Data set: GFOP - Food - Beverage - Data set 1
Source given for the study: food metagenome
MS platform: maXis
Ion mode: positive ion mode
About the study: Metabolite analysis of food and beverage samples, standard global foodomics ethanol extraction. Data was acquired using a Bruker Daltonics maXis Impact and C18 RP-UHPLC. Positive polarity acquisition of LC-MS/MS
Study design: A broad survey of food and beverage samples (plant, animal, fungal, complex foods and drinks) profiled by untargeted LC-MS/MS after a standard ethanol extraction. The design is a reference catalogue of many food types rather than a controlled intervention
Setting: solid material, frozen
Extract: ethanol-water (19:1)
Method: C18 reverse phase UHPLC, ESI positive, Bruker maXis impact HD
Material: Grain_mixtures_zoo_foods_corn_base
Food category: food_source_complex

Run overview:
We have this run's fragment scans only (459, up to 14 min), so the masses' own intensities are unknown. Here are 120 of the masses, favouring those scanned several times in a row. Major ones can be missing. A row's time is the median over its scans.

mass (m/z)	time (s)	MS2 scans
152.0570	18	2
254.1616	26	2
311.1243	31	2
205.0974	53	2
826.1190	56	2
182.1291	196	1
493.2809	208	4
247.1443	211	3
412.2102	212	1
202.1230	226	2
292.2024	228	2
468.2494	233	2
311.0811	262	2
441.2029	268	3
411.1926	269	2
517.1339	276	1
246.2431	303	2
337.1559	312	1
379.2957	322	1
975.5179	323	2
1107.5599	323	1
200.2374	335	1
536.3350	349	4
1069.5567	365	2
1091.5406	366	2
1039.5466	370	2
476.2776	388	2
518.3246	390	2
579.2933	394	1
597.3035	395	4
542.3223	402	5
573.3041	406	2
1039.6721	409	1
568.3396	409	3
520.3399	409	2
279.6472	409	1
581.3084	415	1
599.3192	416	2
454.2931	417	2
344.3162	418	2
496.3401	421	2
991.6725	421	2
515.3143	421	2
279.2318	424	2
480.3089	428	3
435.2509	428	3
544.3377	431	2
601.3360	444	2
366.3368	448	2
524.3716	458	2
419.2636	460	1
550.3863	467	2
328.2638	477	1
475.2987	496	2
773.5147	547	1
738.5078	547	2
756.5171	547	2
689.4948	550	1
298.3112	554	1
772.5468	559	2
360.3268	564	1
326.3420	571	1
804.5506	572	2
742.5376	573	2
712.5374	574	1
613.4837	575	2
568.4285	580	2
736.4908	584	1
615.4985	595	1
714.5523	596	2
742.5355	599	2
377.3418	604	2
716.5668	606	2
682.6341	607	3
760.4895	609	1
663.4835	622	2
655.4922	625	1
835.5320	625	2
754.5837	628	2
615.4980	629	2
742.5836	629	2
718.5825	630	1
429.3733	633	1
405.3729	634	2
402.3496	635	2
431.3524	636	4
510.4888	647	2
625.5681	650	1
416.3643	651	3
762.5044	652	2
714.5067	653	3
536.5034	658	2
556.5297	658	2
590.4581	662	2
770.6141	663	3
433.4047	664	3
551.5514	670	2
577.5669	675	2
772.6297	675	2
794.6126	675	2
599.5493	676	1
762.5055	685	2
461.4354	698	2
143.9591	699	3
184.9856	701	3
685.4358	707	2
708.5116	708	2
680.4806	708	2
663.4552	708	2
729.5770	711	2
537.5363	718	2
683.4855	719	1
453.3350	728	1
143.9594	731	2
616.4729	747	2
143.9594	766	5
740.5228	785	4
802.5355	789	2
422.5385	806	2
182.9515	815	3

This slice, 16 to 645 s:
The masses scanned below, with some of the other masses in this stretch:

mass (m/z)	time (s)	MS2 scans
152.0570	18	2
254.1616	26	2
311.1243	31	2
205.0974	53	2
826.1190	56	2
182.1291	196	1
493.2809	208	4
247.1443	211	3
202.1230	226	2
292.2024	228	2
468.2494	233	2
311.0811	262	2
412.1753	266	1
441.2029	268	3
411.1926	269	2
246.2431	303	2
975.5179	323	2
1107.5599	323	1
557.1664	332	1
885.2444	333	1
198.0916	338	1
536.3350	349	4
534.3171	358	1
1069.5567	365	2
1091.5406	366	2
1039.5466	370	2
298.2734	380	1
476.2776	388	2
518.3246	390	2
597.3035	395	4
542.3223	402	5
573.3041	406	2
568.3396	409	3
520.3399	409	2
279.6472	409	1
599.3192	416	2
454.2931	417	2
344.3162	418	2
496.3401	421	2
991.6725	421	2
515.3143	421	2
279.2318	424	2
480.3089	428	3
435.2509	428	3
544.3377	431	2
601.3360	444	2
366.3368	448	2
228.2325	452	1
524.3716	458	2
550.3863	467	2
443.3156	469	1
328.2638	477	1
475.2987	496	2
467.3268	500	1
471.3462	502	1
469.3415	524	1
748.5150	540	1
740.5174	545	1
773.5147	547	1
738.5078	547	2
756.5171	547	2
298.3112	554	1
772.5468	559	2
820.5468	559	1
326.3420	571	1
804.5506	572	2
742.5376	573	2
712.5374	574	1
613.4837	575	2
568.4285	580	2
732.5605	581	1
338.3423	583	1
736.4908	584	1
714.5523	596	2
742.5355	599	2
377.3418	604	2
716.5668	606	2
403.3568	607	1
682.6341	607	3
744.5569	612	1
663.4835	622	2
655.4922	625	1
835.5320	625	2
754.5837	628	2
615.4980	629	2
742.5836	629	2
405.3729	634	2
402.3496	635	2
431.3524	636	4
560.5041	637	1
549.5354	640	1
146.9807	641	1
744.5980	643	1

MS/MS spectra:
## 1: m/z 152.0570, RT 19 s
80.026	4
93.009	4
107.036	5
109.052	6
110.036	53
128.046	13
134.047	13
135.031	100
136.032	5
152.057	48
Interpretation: [M+H]+, C5H5N5O, Nc1nc(O)c2[nH]cnc2n1, guanine [level 2].
Peak assignments:
m/z 152.057 C5H6N5O+ precursor
m/z 135.031 C5H3N4O+ (NH3 lost)
m/z 134.047 C5H4N5+ (H2O lost)
m/z 110.036 C4H4N3O+ (CH2N2 lost)
m/z 109.052 C4H5N4+ (HNCO lost)

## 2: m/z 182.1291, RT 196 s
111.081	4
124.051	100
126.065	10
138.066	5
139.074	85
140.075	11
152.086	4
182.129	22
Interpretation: C9H16N3O+; most likely C9H15N3O as [M+H]+. No structure assigned. Confidence 0.98.
Peak assignments:
m/z 182.129 C9H16N3O+ precursor
m/z 139.074 C6H9N3O+•
m/z 138.066 C6H8N3O+ (C3H8 lost)
m/z 124.051 C5H6N3O+ (C4H10 lost)
m/z 111.081 C7H11O+ (C2H5N3 lost)

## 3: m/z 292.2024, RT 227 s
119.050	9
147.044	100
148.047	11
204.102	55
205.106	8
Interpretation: C16H26N3O2+; most likely C16H25N3O2 as [M+H]+. No structure assigned. Confidence 0.95.
Possible structures for C16H25N3O2 [M+H]+ (probability):
p-Coumaroyl spermidine, NCCCNCCCCNC(=O)C=Cc1ccc(O)cc1 18%
NCCCCNCCCNC(=O)C=Cc1ccc(O)cc1 (in silico) 16%
not listed 66%
Peak assignments:
m/z 204.102 C12H14NO2+ (C4H12N2 lost)
m/z 147.044 C9H7O2+ (C7H19N3 lost)
m/z 119.050 C8H7O+ (C8H19N3O lost)

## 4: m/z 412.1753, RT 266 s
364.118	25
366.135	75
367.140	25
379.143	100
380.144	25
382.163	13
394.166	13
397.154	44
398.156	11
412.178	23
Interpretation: C23H26NO6+; most likely C23H25NO6 as [M+H]+. No structure assigned. Confidence 0.91.
Peak assignments:
m/z 412.178 C23H26NO6+ precursor
m/z 397.154 C22H23NO6+•
m/z 394.166 C23H24NO5+ (H2O lost)
m/z 379.143 C22H21NO5+•
m/z 366.135 C21H20NO5+ (C2H6O lost)
m/z 364.118 C21H18NO5+

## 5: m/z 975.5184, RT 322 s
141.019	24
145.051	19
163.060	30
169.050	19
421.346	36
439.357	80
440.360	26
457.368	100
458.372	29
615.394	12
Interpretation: C48H79O20+; most likely C48H78O20 as [M+H]+. No structure assigned. Confidence 0.96.
Peak assignments:
m/z 457.368 C30H49O3+
m/z 439.357 C30H47O2+
m/z 421.346 C30H45O+
m/z 169.050 C8H9O4+
m/z 163.060 C6H11O5+
m/z 145.051 C6H9O4+
m/z 141.019 C6H5O4+

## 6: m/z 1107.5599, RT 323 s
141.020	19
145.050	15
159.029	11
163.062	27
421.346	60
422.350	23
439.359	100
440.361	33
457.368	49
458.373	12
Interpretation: [M+H]+ of C53H86O24; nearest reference CC1(C)CC2C3=CCC4C5(C)CCC(OC6OC(C(=O)O)C(O)C(O)C6OC6OC(CO)C(O)C(O)C6O)C(C)(CO)C5CCC4(C)C3(C)CCC2(C)C(OC2OCC(O)C(OC3OC(CO)C(O)C(O)C3O)C2O)C1O, or a close isomer.
Peak assignments:
m/z 457.368 C30H49O3+
m/z 439.359 C30H47O2+
m/z 159.029 C6H7O5+
m/z 145.050 C6H9O4+

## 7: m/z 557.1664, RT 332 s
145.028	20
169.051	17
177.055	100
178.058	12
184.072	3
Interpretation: Composition C28H29O12+; not identified further. Confidence 0.91.
Peak assignments:
m/z 177.055 C10H9O3+
m/z 169.051 C8H9O4+
m/z 145.028 C9H5O2+

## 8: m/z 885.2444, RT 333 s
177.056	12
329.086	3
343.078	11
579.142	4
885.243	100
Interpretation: C40H46NaO21+; most likely C40H46O21 as [M+Na]+. No structure assigned. Confidence 0.75.
Peak assignments:
m/z 885.243 C40H46NaO21+ precursor
m/z 343.078 C16H16NaO7+
m/z 329.086 C12H18NaO9+
m/z 177.056 C10H9O3+

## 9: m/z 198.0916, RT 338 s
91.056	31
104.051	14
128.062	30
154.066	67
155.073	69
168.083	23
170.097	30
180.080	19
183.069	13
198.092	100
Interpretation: Composition C13H12NO+; not identified further. Confidence 0.99.
Peak assignments:
m/z 198.092 C13H12NO+ precursor
m/z 183.069 C12H9NO+•
m/z 170.097 C12H12N+ (CO lost)
m/z 155.073 C11H9N+•
m/z 154.066 C11H8N+ (C2H4O lost)
m/z 128.062 C10H8+•

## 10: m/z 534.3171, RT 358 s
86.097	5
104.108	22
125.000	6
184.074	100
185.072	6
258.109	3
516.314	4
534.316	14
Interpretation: Probably PC 18:2, C26H48NO8P, as [M+H]+. Confidence 0.87.
Peak assignments:
m/z 534.316 C26H49NO8P+ precursor
m/z 184.074 C5H15NO4P+
m/z 125.000 C2H6O4P+
m/z 104.108 C5H14NO+
m/z 86.097 C5H12N+

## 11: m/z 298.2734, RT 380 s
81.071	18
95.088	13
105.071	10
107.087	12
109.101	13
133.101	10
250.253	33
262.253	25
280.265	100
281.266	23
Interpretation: Tentatively the lipid SPB 18:2;O2 (C18H35NO2, [M+H]+). Confidence 0.60.
Peak assignments:
m/z 280.265 C18H34NO+ (H2O lost)
m/z 262.253 C18H32N+ (2 H2O lost)
m/z 250.253 C17H32N+ (CH4O2 lost)
m/z 133.101 C10H13+
m/z 109.101 C8H13+ (C10H23NO2 lost)
m/z 107.087 C8H11+
m/z 105.071 C8H9+
m/z 81.071 C6H9+

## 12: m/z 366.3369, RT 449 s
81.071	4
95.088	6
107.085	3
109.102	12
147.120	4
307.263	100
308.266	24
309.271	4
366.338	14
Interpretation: C23H44NO2+; most likely C23H44NO2 as [M]+. No structure assigned. Confidence 0.91.
Peak assignments:
m/z 366.338 C23H44NO2+ precursor
m/z 307.263 C20H35O2+ (C3H9N lost)
m/z 109.102 C8H13+
m/z 81.071 C6H9+

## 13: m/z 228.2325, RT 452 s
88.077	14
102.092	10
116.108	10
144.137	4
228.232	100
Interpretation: Composition C14H30NO+; not identified further. A better scan would help confirm this.

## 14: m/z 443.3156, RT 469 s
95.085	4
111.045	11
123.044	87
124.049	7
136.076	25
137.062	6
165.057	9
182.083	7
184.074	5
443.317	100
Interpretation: Small ions: 136.076 C8H10NO+, 111.045 C6H7O2+.

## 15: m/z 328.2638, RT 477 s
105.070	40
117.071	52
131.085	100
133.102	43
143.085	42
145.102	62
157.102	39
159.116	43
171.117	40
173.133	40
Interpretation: Composition C22H34NO+; not identified further. Confidence 0.98.
Peak assignments:
m/z 173.133 C13H17+ (C9H17NO lost)
m/z 171.117 C13H15+ (C9H19NO lost)
m/z 157.102 C12H13+ (C10H21NO lost)
m/z 145.102 C11H13+ (C11H21NO lost)
m/z 143.085 C11H11+ (C11H23NO lost)
m/z 133.102 C10H13+ (C12H21NO lost)
m/z 131.085 C10H11+ (C12H23NO lost)
m/z 117.071 C9H9+
m/z 105.070 C8H9+

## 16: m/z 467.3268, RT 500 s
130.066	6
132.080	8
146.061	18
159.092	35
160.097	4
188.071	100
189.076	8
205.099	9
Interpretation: FA 18:2 amide of tryptophan, C29H42N2O3, [M+H]+ (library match). Double-bond position and branching are not determined.
Peak assignments:
m/z 188.071 C11H10NO2+
m/z 159.092 C10H11N2+
m/z 146.061 C9H8NO+
m/z 132.080 C9H10N+
m/z 130.066 C9H8N+

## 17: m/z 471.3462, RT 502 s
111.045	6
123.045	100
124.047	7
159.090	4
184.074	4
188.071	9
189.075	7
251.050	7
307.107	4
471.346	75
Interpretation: C30H47O4+; most likely C30H46O4 as [M+H]+. No structure assigned. Confidence 0.78. Likely class: Phenols.
Possible structures for C30H46O4 [M+H]+ (probability):
5-[18-(3,5-dihydroxyphenyl)octadecyl]benzene-1,3-diol, Oc1cc(O)cc(CCCCCCCCCCCCCCCCCCc2cc(O)cc(O)c2)c1 (in silico) 14%
not listed 86%
Peak assignments:
m/z 471.346 C30H47O4+ precursor
m/z 123.045 C7H7O2+
m/z 111.045 C6H7O2+

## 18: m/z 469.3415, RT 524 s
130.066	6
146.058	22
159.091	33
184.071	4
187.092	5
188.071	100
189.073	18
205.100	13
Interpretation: Tentatively the lipid FA 18:1 amide of tryptophan (C29H44N2O3, [M+H]+). A better scan would help confirm this. Confidence 0.51.
Peak assignments:
m/z 188.071 C11H10NO2+
m/z 159.091 C10H11N2+
m/z 130.066 C9H8N+

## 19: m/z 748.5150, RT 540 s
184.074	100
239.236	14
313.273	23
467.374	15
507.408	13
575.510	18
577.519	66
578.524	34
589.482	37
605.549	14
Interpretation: Tentative composition C39H75NO10P+. Confidence 0.76. Likely class: Glycerophospholipids.
Peak assignments:
m/z 589.482 C37H65O5+
m/z 577.519 C37H69O4+ (C2H6NO6P lost)
m/z 507.408 C31H55O5+
m/z 467.374 C28H51O5+
m/z 313.273 C19H37O3+
m/z 184.074 C5H15NO4P+

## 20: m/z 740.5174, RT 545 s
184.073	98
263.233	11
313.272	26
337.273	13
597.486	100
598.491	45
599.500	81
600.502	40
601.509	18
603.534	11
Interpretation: Mass differences fit C2H8NO4P to 599.500.

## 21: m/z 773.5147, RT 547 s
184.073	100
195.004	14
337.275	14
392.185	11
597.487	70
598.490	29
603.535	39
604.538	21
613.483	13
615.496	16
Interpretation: Tentatively the lipid PS 35:3 (C41H74NO10P, [M+H]+). The selected precursor is its M+1 isotope peak. Confidence 0.57.

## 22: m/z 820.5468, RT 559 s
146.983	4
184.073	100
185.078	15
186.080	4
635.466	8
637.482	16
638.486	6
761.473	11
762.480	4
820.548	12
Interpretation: Tentative composition C44H80NNaO9P+. Confidence 0.81. Likely class: Glycerophospholipids.
Peak assignments:
m/z 820.548 C44H80NNaO9P+ precursor
m/z 761.473 C41H71NaO9P+ (C3H9N lost)
m/z 146.983 C2H5NaO4P+

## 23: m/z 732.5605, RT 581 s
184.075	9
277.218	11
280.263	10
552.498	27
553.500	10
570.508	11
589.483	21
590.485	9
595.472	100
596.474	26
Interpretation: Composition C40H78NO10+; not identified further.

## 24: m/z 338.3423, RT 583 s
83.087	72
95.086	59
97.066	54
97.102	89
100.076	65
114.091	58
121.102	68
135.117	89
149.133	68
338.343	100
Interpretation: Composition C22H44NO+; not identified further. Confidence 1.00. Likely class: Fatty Acyls.
Peak assignments:
m/z 338.343 C22H44NO+ precursor
m/z 149.133 C11H17+
m/z 135.117 C10H15+
m/z 121.102 C9H13+
m/z 114.091 C6H12NO+
m/z 100.076 C5H10NO+
m/z 97.102 C7H13+
m/z 95.086 C7H11+
m/z 83.087 C6H11+

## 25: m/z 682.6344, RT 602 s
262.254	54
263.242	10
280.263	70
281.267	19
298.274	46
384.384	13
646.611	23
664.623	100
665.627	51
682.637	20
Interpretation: Composition C42H84NO5+; not identified further. A better scan would help confirm this.

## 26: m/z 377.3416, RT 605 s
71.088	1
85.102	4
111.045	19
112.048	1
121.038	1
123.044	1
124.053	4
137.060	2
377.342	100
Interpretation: [M+H]+ of C25H44O2; probably 5-Nonadecylresorcinol, CCCCCCCCCCCCCCCCCCCc1cc(O)cc(O)c1 or a near isomer. Confidence 0.75. Likely class: Phenols.
Peak assignments:
m/z 377.342 C25H45O2+ precursor
m/z 137.060 C8H9O2+
m/z 124.053 C7H8O2+•
m/z 123.044 C7H7O2+
m/z 111.045 C6H7O2+

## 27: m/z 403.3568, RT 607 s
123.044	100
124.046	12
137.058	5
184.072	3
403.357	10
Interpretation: C27H47O2+; most likely C27H46O2 as [M+H]+. No structure assigned. Confidence 0.71.
Possible structures for C27H46O2 [M+H]+ (probability):
CCCCCCCCCCCCCCCCCCCCCC1=CC(=O)C=CC1=O (in silico) 14%
2-henicos-1-enylbenzene-1,3-diol, CCCCCCCCCCCCCCCCCCCC=Cc1c(O)cccc1O 6%
not listed 80%
Peak assignments:
m/z 403.357 C27H47O2+ precursor
m/z 123.044 C7H7O2+

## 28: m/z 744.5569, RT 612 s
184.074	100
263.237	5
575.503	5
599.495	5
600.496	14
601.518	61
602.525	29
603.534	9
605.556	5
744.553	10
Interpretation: Composition C41H79NO8P+; not identified further. Confidence 0.99.
Peak assignments:
m/z 744.553 C41H79NO8P+ precursor
m/z 603.534 C39H71O4+ (C2H8NO4P lost)
m/z 601.518 C39H69O4+
m/z 575.503 C37H67O4+ (C4H12NO4P lost)
m/z 263.237 C18H31O+
m/z 184.074 C5H15NO4P+

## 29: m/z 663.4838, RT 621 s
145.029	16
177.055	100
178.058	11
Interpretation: Composition C39H67O8+; not identified further. Confidence 0.99.
Peak assignments:
m/z 177.055 C10H9O3+
m/z 145.029 C9H5O2+

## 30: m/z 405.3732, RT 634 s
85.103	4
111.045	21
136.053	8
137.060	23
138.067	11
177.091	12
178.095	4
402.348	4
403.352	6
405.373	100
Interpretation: Tentatively 5-henicosylbenzene-1,3-diol, CCCCCCCCCCCCCCCCCCCCCc1cc(O)cc(O)c1 or a related isomer (C27H48O2, [M+H]+).

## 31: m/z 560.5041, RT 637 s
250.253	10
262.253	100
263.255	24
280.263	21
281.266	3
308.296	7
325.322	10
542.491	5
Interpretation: Tentatively the lipid Cer 36:4;O2 (C36H65NO3, [M+H]+). Confidence 0.50.
Peak assignments:
m/z 308.296 C20H38NO+
m/z 262.253 C18H32N+

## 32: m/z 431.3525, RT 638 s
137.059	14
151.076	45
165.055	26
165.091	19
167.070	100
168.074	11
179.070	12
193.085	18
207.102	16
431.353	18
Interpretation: Tentative composition C28H47O3+. Confidence 0.72.
Peak assignments:
m/z 431.353 C28H47O3+ precursor
m/z 207.102 C12H15O3+
m/z 179.070 C10H11O3+
m/z 167.070 C9H11O3+
m/z 165.091 C10H13O2+
m/z 165.055 C9H9O3+
m/z 151.076 C9H11O2+
m/z 137.059 C8H9O2+

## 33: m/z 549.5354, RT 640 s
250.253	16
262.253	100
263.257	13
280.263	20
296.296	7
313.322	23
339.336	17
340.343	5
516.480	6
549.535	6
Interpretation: C35H69N2O2+; most likely C35H68N2O2 as [M+H]+. No structure assigned. A better scan would help confirm this. Confidence 0.70.
Peak assignments:
m/z 549.535 C35H69N2O2+ precursor
m/z 313.322 C19H41N2O+
m/z 296.296 C19H38NO+
m/z 262.253 C18H32N+
m/z 250.253 C17H32N+

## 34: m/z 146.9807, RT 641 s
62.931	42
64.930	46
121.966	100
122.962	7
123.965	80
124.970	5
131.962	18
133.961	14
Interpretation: Likely inorganic or metal-containing ion. Confidence 0.80.

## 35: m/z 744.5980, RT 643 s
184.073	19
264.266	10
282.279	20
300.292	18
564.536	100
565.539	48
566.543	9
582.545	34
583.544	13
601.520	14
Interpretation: [M+H]+ of HexCer 36:1;O3, C42H81NO9. Confidence 0.96.
Peak assignments:
m/z 601.520 C39H69O4+
m/z 582.545 C36H72NO4+ (C6H10O5 lost)
m/z 564.536 C36H70NO3+ (C6H12O6 lost)
m/z 300.292 C18H38NO2+
m/z 282.279 C18H36NO+

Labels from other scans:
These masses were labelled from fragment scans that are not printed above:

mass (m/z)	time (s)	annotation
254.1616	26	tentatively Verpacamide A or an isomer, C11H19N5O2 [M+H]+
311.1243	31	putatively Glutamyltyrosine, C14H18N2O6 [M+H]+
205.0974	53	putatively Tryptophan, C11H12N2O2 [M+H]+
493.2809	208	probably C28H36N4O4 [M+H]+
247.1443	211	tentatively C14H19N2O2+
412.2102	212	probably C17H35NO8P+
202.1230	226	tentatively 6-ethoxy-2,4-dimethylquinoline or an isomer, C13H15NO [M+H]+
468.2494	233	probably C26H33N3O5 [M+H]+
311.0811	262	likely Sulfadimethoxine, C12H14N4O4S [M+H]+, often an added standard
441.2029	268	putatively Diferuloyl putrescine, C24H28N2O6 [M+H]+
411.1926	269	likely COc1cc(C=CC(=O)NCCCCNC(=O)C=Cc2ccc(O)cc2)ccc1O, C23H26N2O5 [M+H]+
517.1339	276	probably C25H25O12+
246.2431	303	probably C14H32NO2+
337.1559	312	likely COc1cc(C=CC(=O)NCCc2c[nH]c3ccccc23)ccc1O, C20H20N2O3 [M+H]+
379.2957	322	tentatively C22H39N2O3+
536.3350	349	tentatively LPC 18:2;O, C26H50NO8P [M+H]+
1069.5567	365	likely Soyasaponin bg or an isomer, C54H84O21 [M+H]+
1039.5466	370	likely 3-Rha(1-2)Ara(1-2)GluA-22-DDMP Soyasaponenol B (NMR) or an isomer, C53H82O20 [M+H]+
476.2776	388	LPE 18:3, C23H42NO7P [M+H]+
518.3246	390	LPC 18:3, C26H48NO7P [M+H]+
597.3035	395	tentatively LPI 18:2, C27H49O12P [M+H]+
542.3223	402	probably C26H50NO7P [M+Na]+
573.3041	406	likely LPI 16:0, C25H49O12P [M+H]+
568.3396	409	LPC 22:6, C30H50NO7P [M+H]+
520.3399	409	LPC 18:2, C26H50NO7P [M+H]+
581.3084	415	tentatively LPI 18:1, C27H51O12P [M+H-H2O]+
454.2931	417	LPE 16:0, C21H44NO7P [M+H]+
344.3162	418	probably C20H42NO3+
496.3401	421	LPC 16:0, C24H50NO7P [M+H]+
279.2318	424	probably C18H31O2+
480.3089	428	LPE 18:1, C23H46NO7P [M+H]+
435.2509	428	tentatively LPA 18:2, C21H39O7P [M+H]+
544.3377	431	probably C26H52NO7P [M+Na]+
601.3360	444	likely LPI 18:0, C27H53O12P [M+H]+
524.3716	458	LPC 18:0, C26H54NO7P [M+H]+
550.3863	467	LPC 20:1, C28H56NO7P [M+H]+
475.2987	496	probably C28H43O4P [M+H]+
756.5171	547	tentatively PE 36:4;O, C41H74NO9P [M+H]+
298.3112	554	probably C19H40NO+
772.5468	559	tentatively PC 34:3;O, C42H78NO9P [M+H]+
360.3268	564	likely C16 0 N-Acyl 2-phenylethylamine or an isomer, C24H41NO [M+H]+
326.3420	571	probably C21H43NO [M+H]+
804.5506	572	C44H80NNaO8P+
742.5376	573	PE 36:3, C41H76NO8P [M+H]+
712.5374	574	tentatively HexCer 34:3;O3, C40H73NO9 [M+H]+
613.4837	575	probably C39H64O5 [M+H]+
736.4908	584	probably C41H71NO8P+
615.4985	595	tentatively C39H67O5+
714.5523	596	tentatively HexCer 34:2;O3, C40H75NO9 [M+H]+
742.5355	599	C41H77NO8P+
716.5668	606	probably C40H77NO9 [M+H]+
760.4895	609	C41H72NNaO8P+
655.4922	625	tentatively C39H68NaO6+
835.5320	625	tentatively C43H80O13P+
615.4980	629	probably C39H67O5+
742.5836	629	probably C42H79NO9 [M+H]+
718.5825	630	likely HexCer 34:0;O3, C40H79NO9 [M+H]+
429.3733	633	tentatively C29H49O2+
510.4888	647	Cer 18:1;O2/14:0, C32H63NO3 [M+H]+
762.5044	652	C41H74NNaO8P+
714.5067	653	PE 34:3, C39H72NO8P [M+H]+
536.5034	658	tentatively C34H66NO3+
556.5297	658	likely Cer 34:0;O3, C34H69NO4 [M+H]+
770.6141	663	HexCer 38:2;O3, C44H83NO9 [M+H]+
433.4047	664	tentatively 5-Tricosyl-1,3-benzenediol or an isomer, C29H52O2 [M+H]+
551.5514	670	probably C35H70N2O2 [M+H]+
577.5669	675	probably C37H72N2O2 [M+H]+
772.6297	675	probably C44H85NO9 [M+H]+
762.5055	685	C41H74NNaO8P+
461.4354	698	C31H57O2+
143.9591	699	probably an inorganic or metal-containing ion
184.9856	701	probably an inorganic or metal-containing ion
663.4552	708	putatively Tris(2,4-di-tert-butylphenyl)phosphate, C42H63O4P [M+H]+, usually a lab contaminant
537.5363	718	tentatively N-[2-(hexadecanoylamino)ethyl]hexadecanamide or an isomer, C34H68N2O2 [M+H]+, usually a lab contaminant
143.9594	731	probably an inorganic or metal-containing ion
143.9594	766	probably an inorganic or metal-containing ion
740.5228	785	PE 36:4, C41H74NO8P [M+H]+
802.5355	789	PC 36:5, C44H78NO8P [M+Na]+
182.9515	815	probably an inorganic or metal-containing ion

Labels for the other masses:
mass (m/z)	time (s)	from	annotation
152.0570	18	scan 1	putatively guanine, C5H5N5O [M+H]+
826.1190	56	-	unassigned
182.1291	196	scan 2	probably C9H15N3O [M+H]+
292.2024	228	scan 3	probably C16H25N3O2 [M+H]+
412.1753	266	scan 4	probably C23H25NO6 [M+H]+
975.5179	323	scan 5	probably C48H78O20 [M+H]+
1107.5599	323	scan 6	tentatively CC1(C)CC2C3=CCC4C5(C)CCC(OC6OC(C(=O)O)C(O)C(O)C6OC6OC(CO)C(O)C(O)C6O)C(C)(CO)C5CCC4(C)C3(C)CCC2(C)C(OC2OCC(O)C(OC3OC(CO)C(O)C(O)C3O)C2O)C1O or an isomer, C53H86O24 [M+H]+
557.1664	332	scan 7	C28H29O12+
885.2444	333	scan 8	probably C40H46O21 [M+Na]+
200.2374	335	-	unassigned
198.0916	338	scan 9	C13H12NO+
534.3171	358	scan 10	likely PC 18:2, C26H48NO8P [M+H]+
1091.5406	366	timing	probably [M+Na]+ of the molecule that gives 1069.5567 (likely Soyasaponin bg or an isomer)
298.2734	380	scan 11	tentatively SPB 18:2;O2, C18H35NO2 [M+H]+
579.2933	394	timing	probably [M+H-H2O]+ of the molecule that gives 597.3035 (tentatively LPI 18:2)
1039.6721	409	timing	probably [2M+H]+ of the molecule that gives 520.3399 (LPC 18:2)
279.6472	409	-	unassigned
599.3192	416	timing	probably [M+H]+ of the molecule that gives 581.3084 (tentatively LPI 18:1)
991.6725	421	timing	probably [2M+H]+ of the molecule that gives 496.3401 (LPC 16:0)
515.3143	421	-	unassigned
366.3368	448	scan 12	probably C23H44NO2 [M]+
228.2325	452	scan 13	probably C14H30NO+
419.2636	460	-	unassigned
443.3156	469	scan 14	unassigned
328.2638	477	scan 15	C22H34NO+
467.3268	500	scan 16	putatively FA 18:2 amide of tryptophan, C29H42N2O3 [M+H]+
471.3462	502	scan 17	probably C30H46O4 [M+H]+
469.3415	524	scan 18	tentatively FA 18:1 amide of tryptophan, C29H44N2O3 [M+H]+
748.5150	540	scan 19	tentatively C39H75NO10P+
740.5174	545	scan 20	unassigned
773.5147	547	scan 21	perhaps an isotope peak of C41H75NO10P+
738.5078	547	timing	probably [M+H-H2O]+ of the molecule that gives 756.5171 (tentatively PE 36:4;O)
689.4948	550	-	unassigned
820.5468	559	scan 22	tentatively C44H80NNaO9P+
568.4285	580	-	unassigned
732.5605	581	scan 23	probably C40H78NO10+
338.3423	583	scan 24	C22H44NO+
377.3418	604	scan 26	likely 5-Nonadecylresorcinol or an isomer, C25H44O2 [M+H]+
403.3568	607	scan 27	probably C27H46O2 [M+H]+
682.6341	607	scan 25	probably C42H84NO5+
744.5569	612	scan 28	C41H79NO8P+
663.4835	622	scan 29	C39H67O8+
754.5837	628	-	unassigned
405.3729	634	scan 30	tentatively 5-henicosylbenzene-1,3-diol or an isomer, C27H48O2 [M+H]+
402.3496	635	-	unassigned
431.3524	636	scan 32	tentatively C28H47O3+
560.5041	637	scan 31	tentatively Cer 36:4;O2, C36H65NO3 [M+H]+
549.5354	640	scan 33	probably C35H68N2O2 [M+H]+
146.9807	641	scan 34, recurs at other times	probably an inorganic or metal-containing ion (perhaps background, or a peak's tail)
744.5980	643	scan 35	HexCer 36:1;O3, C42H81NO9 [M+H]+
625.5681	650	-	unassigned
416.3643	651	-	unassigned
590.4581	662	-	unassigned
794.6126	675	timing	probably [M+Na]+ of the molecule that gives 772.6297 (C44H85NO9)
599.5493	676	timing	probably [M+Na]+ of the molecule that gives 577.5669 (C37H72N2O2)
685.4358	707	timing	probably [M+Na]+ of the molecule that gives 663.4552 (putatively Tris(2,4-di-tert-butylphenyl)phosphate), usually a lab contaminant
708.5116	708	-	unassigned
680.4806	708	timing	probably [M+NH4]+ of the molecule that gives 663.4552 (putatively Tris(2,4-di-tert-butylphenyl)phosphate), usually a lab contaminant
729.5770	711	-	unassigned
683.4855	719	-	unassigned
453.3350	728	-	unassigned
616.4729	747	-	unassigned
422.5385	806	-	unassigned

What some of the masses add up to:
- At 365 s, 2 masses probably come from one molecule, likely Soyasaponin bg or an isomer (C54H84O21): 1069.5567 [M+H]+ and 1091.5406 [M+Na]+.
- At 395 s, 2 masses probably come from one molecule, tentatively LPI 18:2 (C27H49O12P): 597.3035 [M+H]+ and 579.2933 [M+H-H2O]+.
- At 409 s, 2 masses probably come from one molecule, LPC 18:2 (C26H50NO7P): 520.3399 [M+H]+ and 1039.6721 [2M+H]+.
- At 415 s, 2 masses probably come from one molecule, tentatively LPI 18:1 (C27H51O12P): 581.3084 [M+H-H2O]+ and 599.3192 [M+H]+.
- At 421 s, 2 masses probably come from one molecule, LPC 16:0 (C24H50NO7P): 496.3401 [M+H]+ and 991.6725 [2M+H]+.
- At 547 s, 2 masses probably come from one molecule, tentatively PE 36:4;O (C41H74NO9P): 756.5171 [M+H]+ and 738.5078 [M+H-H2O]+.
- At 675 s, 2 masses probably come from one molecule, C37H72N2O2: 577.5669 [M+H]+ and 599.5493 [M+Na]+.
- At 675 s, 2 masses probably come from one molecule, C44H85NO9: 772.6297 [M+H]+ and 794.6126 [M+Na]+.
- At 708 s, 3 masses probably come from one molecule, putatively Tris(2,4-di-tert-butylphenyl)phosphate (C42H63O4P), usually a lab contaminant: 663.4552 [M+H]+, 685.4358 [M+Na]+ and 680.4806 [M+NH4]+.